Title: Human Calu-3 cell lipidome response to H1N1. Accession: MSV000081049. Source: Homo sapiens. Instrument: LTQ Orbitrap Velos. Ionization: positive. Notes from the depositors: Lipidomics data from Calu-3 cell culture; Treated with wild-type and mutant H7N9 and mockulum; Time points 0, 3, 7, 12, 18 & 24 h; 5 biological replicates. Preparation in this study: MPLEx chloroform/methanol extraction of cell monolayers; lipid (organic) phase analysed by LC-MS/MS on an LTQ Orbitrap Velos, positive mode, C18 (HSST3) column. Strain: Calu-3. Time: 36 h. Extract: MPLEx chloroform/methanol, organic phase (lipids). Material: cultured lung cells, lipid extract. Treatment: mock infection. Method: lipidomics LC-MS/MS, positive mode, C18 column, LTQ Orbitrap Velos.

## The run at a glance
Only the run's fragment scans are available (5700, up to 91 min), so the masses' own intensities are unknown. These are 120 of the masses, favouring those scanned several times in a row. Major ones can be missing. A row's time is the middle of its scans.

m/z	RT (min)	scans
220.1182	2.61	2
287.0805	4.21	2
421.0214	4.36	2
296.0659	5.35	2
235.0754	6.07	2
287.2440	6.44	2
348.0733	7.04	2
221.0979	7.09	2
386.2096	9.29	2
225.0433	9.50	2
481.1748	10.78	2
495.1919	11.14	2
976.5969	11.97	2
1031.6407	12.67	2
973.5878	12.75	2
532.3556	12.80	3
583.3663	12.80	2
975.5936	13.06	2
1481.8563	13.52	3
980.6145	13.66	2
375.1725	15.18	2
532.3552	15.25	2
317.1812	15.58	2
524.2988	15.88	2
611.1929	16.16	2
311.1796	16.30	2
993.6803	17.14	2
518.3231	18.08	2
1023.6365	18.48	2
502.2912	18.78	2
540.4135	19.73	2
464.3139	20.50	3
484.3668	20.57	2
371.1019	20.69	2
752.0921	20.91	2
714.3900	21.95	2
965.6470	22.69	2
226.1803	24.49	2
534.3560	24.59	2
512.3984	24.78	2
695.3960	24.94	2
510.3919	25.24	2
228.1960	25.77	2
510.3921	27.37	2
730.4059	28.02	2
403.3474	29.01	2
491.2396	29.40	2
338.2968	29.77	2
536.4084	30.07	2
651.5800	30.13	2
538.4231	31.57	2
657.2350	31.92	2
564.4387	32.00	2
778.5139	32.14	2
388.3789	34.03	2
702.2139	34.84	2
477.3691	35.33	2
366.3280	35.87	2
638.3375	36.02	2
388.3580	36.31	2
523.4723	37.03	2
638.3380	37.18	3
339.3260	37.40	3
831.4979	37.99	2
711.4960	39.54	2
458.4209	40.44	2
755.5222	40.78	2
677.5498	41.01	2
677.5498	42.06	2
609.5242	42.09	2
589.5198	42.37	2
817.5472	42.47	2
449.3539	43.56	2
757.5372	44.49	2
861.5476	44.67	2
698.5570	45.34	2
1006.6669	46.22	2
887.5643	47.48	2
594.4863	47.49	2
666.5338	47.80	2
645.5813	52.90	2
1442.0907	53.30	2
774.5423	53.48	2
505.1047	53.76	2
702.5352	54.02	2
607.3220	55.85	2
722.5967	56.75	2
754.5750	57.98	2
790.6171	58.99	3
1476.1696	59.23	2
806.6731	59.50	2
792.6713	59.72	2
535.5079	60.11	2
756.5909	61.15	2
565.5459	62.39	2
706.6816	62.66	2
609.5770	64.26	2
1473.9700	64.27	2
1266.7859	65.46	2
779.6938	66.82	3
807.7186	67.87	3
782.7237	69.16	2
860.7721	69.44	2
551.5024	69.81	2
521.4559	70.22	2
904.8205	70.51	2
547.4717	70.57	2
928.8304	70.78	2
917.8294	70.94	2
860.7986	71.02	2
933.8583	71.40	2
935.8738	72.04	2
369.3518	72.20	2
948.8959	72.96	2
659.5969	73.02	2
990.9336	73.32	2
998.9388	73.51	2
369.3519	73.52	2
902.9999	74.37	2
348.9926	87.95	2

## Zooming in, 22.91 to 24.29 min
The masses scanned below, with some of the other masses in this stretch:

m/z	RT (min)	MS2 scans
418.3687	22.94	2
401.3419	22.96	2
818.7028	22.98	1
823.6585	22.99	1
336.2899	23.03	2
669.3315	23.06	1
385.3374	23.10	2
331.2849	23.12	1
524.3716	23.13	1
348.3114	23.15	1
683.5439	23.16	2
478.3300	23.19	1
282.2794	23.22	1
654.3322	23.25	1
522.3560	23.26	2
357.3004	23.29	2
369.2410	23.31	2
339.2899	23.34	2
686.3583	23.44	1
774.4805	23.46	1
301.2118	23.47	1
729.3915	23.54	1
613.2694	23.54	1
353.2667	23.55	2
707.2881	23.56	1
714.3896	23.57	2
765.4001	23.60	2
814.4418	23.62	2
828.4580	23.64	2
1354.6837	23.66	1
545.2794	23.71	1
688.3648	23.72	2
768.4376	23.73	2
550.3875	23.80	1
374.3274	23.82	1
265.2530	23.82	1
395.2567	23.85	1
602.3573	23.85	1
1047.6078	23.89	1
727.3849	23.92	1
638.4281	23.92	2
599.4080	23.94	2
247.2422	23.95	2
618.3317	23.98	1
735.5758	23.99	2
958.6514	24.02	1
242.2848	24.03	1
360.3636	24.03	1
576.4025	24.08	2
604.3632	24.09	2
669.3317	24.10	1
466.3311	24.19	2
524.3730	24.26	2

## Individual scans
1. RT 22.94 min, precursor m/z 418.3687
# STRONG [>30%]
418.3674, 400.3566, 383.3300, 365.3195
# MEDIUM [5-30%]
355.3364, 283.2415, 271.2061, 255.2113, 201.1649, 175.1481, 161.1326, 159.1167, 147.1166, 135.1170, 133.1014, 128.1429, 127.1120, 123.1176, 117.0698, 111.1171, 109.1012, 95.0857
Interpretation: Ion formula C27H48NO2+; adduct and structure open. Class: Steroids and steroid derivatives.

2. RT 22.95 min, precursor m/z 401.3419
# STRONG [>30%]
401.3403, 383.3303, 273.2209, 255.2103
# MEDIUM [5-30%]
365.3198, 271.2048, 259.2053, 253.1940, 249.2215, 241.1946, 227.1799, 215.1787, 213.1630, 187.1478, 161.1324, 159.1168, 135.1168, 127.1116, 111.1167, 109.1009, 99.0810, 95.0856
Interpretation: Peaks explained: 383.3303 C27H43O+, 273.2209 C19H29O+, 255.2103 C19H27+. Ion formula C27H45O2+; adduct and structure open. Class: Steroids and steroid derivatives.
Structure candidates, most likely first: 24-oxocholesterol (LMST01010133), CC(C)C(=O)CCC(C)C1CCC2C3CC=C4CC(O)CCC4(C)C3CCC12C as [M+H]+ (0.06); 22-ketocholesterol, CC(C)CCC(=O)C(C)C1CCC2C3CC=C4CC(O)CCC4(C)C3CCC12C as [M+H]+ (0.04); 20,22-dihydroxycholesterol, CC(C)CCC(O)C(C)(O)C1CCC2C3CC=C4CC(O)CCC4(C)C3CCC21C as [M+H-H2O]+ (0.04); CC(CO)CCCC(C)C1C(=O)CC2C3CC=C4CCCCC4(C)C3CCC21C as [M+H]+ (0.04); something else (0.82)

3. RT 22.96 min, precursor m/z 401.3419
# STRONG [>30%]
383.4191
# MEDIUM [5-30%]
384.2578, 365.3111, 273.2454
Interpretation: Ion formula C27H45O2+; adduct and structure open. A better scan would help confirm this. Some main peaks are unassigned, so the spectrum may be mixed.

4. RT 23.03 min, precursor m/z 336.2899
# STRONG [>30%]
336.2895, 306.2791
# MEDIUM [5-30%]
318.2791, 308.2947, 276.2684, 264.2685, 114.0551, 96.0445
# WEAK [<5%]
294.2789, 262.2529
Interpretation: Peaks explained: 306.2791 C20H36NO+, 264.2685 C18H34N+, 114.0551 C5H8NO2+, 96.0445 C5H6NO+. Ion formula C21H38NO2+; adduct and structure open.

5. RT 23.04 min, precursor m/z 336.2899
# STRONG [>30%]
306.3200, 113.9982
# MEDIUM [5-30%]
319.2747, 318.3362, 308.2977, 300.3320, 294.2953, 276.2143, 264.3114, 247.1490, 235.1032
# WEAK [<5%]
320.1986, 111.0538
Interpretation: Best ion formula, uncertain: C21H38NO2+.

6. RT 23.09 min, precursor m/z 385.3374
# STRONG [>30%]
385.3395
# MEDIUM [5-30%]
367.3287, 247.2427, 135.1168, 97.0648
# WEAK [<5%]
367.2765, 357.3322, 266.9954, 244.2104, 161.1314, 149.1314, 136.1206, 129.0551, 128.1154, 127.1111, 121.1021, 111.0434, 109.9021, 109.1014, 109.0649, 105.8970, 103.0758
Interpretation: Low-mass fragments fit 135.1168 C10H15+, 109.1014 C8H13+, 109.0649 C7H9O+, 103.0758 C5H11O2+, 97.0648 C6H9O+.

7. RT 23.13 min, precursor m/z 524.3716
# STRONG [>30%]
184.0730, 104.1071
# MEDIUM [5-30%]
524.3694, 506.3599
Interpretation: Assigned product ions: 506.3599 C26H53NO6P+, 184.0730 C5H15NO4P+, 104.1071 C5H14NO+. lysophosphatidylcholine; LPC 18:0; C26H54NO7P; [M+H]+.

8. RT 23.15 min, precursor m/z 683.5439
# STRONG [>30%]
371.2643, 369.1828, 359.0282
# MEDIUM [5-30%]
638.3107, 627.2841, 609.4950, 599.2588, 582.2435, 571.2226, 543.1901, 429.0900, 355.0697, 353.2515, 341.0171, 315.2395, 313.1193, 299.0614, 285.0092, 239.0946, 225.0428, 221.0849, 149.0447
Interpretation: Likely siloxane background ion.

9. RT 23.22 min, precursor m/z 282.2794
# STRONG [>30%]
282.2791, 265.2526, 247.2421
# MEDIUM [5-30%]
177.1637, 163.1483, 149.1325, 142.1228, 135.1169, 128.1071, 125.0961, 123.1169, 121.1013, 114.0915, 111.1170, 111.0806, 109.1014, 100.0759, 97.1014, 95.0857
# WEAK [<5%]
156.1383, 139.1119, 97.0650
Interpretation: [M+H]+ of FA 18:1 amide, C18H35NO; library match, given at the level the spectrum supports. Class: fatty acid amide.

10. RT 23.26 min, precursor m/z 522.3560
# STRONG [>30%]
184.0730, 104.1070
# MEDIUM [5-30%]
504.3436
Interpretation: Fragments: 504.3436 C26H51NO6P+, 184.0730 C5H15NO4P+, 104.1070 C5H14NO+. lysophosphatidylcholine; LPC 18:1; C26H52NO7P; [M+H]+. The chain is known only by its carbons and double bonds.

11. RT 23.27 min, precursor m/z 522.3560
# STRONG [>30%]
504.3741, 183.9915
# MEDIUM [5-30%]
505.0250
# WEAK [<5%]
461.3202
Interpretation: Ion formula C26H53NO7P+; adduct and structure open. A better scan would help confirm this. Some main peaks are unassigned, so the spectrum may be mixed.

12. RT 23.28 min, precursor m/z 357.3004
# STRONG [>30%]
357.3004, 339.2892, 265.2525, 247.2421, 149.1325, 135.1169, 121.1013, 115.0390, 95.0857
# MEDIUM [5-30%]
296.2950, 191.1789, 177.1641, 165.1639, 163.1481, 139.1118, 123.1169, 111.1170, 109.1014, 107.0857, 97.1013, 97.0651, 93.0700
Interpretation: Peaks explained: 265.2525 C18H33O+, 247.2421 C18H31+, 121.1013 C9H13+. C21H40O4, seen as [M+H]+: MG 18:1. The chain is known only by its carbons and double bonds. Class: monoacylglycerol.

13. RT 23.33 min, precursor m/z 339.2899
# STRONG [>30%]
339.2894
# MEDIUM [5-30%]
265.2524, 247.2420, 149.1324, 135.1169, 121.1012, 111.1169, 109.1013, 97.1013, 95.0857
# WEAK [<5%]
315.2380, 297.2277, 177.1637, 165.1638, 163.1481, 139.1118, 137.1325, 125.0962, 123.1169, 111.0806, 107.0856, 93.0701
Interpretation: Assigned ions: 265.2524 C18H33O+, 135.1169 C10H15+, 95.0857 C7H11+. Ion formula C21H39O3+; adduct and structure open.

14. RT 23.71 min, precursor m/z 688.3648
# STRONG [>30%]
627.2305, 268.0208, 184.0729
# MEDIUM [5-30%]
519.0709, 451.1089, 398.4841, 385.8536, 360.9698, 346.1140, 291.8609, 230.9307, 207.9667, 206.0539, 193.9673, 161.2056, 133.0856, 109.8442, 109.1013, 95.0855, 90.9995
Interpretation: Low-mass fragments fit 109.1013 C8H13+, 95.0855 C7H11+.

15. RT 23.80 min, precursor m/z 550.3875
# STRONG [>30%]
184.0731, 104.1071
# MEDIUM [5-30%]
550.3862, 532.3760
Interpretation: Assigned ions: 184.0731 C5H15NO4P+, 104.1071 C5H14NO+. Level 3: LPC 20:1 | C28H56NO7P | [M+H]+.

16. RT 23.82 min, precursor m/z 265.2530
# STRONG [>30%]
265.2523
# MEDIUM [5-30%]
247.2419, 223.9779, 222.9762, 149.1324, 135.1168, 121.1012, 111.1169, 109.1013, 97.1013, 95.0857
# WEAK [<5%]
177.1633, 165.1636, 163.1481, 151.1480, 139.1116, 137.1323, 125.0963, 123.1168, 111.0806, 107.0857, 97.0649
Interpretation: Assigned ions: 247.2419 C18H31+, 135.1168 C10H15+, 121.1012 C9H13+, 109.1013 C8H13+, 97.1013 C7H13+, 95.0857 C7H11+. Ion formula C18H33O+; adduct and structure open. Class: Fatty Acyls.

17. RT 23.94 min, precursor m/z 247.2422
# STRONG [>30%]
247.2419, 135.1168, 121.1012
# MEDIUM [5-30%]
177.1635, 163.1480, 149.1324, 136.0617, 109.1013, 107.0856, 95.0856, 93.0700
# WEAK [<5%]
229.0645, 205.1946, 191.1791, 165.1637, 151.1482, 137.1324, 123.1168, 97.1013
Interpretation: Assigned ions: 149.1324 C11H17+, 135.1168 C10H15+, 121.1012 C9H13+, 107.0856 C8H11+. Ion formula C18H31+; adduct and structure open.

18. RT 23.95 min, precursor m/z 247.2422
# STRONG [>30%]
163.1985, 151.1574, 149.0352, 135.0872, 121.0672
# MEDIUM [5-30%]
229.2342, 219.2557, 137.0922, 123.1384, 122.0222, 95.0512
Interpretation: Ion formula C18H31+; adduct and structure open. A better scan would help confirm this. Some main peaks are unassigned, so the spectrum may be mixed.

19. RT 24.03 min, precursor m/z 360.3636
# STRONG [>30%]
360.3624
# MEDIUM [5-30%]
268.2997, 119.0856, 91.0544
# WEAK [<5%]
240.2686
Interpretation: Assigned product ions: 268.2997 C18H38N+, 240.2686 C16H34N+, 119.0856 C9H11+, 91.0544 C7H7+. [M]+ of C25H46N: Cetalkonium, CCCCCCCCCCCCCCCC[N+](C)(C)Cc1ccccc1, or an isomer much like it. Class: Benzene and substituted derivatives.
Structure candidates for C25H46N [M]+, most likely first: Cetalkonium, CCCCCCCCCCCCCCCC[N+](C)(C)Cc1ccccc1 (0.48); something else (0.52)

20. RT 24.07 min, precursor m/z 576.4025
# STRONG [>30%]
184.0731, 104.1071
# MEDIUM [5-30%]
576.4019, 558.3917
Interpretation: Assigned ions: 184.0731 C5H15NO4P+, 104.1071 C5H14NO+. Fragments are those of a lysophosphatidylcholine. Mass fits LPC 22:2, C30H58NO7P, as [M+H]+.

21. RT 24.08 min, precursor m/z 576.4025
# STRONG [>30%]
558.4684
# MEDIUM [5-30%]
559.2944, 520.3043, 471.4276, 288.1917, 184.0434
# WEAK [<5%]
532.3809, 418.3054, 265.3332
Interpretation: Ion formula C30H59NO7P+; adduct and structure open. A better scan would help confirm this.

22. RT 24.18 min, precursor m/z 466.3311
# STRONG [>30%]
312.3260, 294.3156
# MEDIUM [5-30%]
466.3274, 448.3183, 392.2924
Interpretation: Fragment formulas: 448.3183 C23H47NO5P+, 392.2924 C20H43NO4P+, 312.3260 C20H42NO+, 294.3156 C20H40N+. Likely formula C23H48NO6P ([M+H]+, ion C23H49NO6P+). Class: Glycerophospholipids.

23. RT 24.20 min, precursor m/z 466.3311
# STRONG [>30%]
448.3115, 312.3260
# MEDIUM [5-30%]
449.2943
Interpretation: Ion formula C23H49NO6P+; adduct and structure open. A better scan would help confirm this. Some main peaks are unassigned, so the spectrum may be mixed.

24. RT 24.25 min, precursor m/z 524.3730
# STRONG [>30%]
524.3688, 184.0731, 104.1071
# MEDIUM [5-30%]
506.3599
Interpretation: Peaks explained: 506.3599 C26H53NO6P+, 184.0731 C5H15NO4P+, 104.1071 C5H14NO+. lysophosphatidylcholine; LPC 18:0; C26H54NO7P; [M+H]+.

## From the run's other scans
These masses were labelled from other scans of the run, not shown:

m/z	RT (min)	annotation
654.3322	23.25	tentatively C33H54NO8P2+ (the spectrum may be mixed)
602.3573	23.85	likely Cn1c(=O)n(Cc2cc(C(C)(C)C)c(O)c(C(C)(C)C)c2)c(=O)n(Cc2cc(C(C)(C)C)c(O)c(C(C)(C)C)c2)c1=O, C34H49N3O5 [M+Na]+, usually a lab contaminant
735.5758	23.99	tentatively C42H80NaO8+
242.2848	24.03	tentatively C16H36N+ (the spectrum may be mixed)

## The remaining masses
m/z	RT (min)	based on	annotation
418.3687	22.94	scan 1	C27H48NO2+
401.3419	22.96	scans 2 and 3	C27H45O2+
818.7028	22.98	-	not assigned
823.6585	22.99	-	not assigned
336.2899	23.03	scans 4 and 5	C21H38NO2+
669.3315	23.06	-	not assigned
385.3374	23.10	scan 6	not assigned
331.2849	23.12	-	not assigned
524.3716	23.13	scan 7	LPC 18:0, C26H54NO7P [M+H]+
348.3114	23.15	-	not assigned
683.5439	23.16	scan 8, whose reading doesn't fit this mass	not assigned
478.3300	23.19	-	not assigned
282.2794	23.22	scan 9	putatively FA 18:1 amide, C18H35NO [M+H]+, usually a lab contaminant
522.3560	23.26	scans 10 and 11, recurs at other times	LPC 18:1, C26H52NO7P [M+H]+ (perhaps background, or a peak's tail)
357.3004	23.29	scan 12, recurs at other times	putatively MG 18:1, C21H40O4 [M+H]+ (perhaps background, or a peak's tail)
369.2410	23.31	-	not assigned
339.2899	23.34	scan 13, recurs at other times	C21H39O3+ (perhaps background, or a peak's tail)
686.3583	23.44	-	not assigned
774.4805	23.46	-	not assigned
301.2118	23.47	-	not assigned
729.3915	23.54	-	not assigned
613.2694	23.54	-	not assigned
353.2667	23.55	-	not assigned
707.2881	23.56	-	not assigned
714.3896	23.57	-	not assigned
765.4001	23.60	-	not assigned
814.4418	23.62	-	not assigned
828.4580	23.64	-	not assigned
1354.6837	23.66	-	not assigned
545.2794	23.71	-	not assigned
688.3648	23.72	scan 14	not assigned
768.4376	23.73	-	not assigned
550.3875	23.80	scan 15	LPC 20:1, C28H56NO7P [M+H]+
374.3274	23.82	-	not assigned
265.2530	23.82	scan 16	C18H33O+
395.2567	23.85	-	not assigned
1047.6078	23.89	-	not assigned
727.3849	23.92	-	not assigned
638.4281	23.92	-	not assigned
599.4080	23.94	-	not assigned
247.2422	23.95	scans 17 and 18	C18H31+
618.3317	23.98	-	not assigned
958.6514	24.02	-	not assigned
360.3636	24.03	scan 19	Cetalkonium or an isomer, C25H46N [M]+, usually a lab contaminant
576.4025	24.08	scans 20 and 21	LPC 22:2, C30H58NO7P [M+H]+
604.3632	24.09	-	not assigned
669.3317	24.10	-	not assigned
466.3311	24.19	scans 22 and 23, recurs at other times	probably C23H48NO6P [M+H]+ (perhaps background, or a peak's tail)
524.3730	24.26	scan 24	LPC 18:0, C26H54NO7P [M+H]+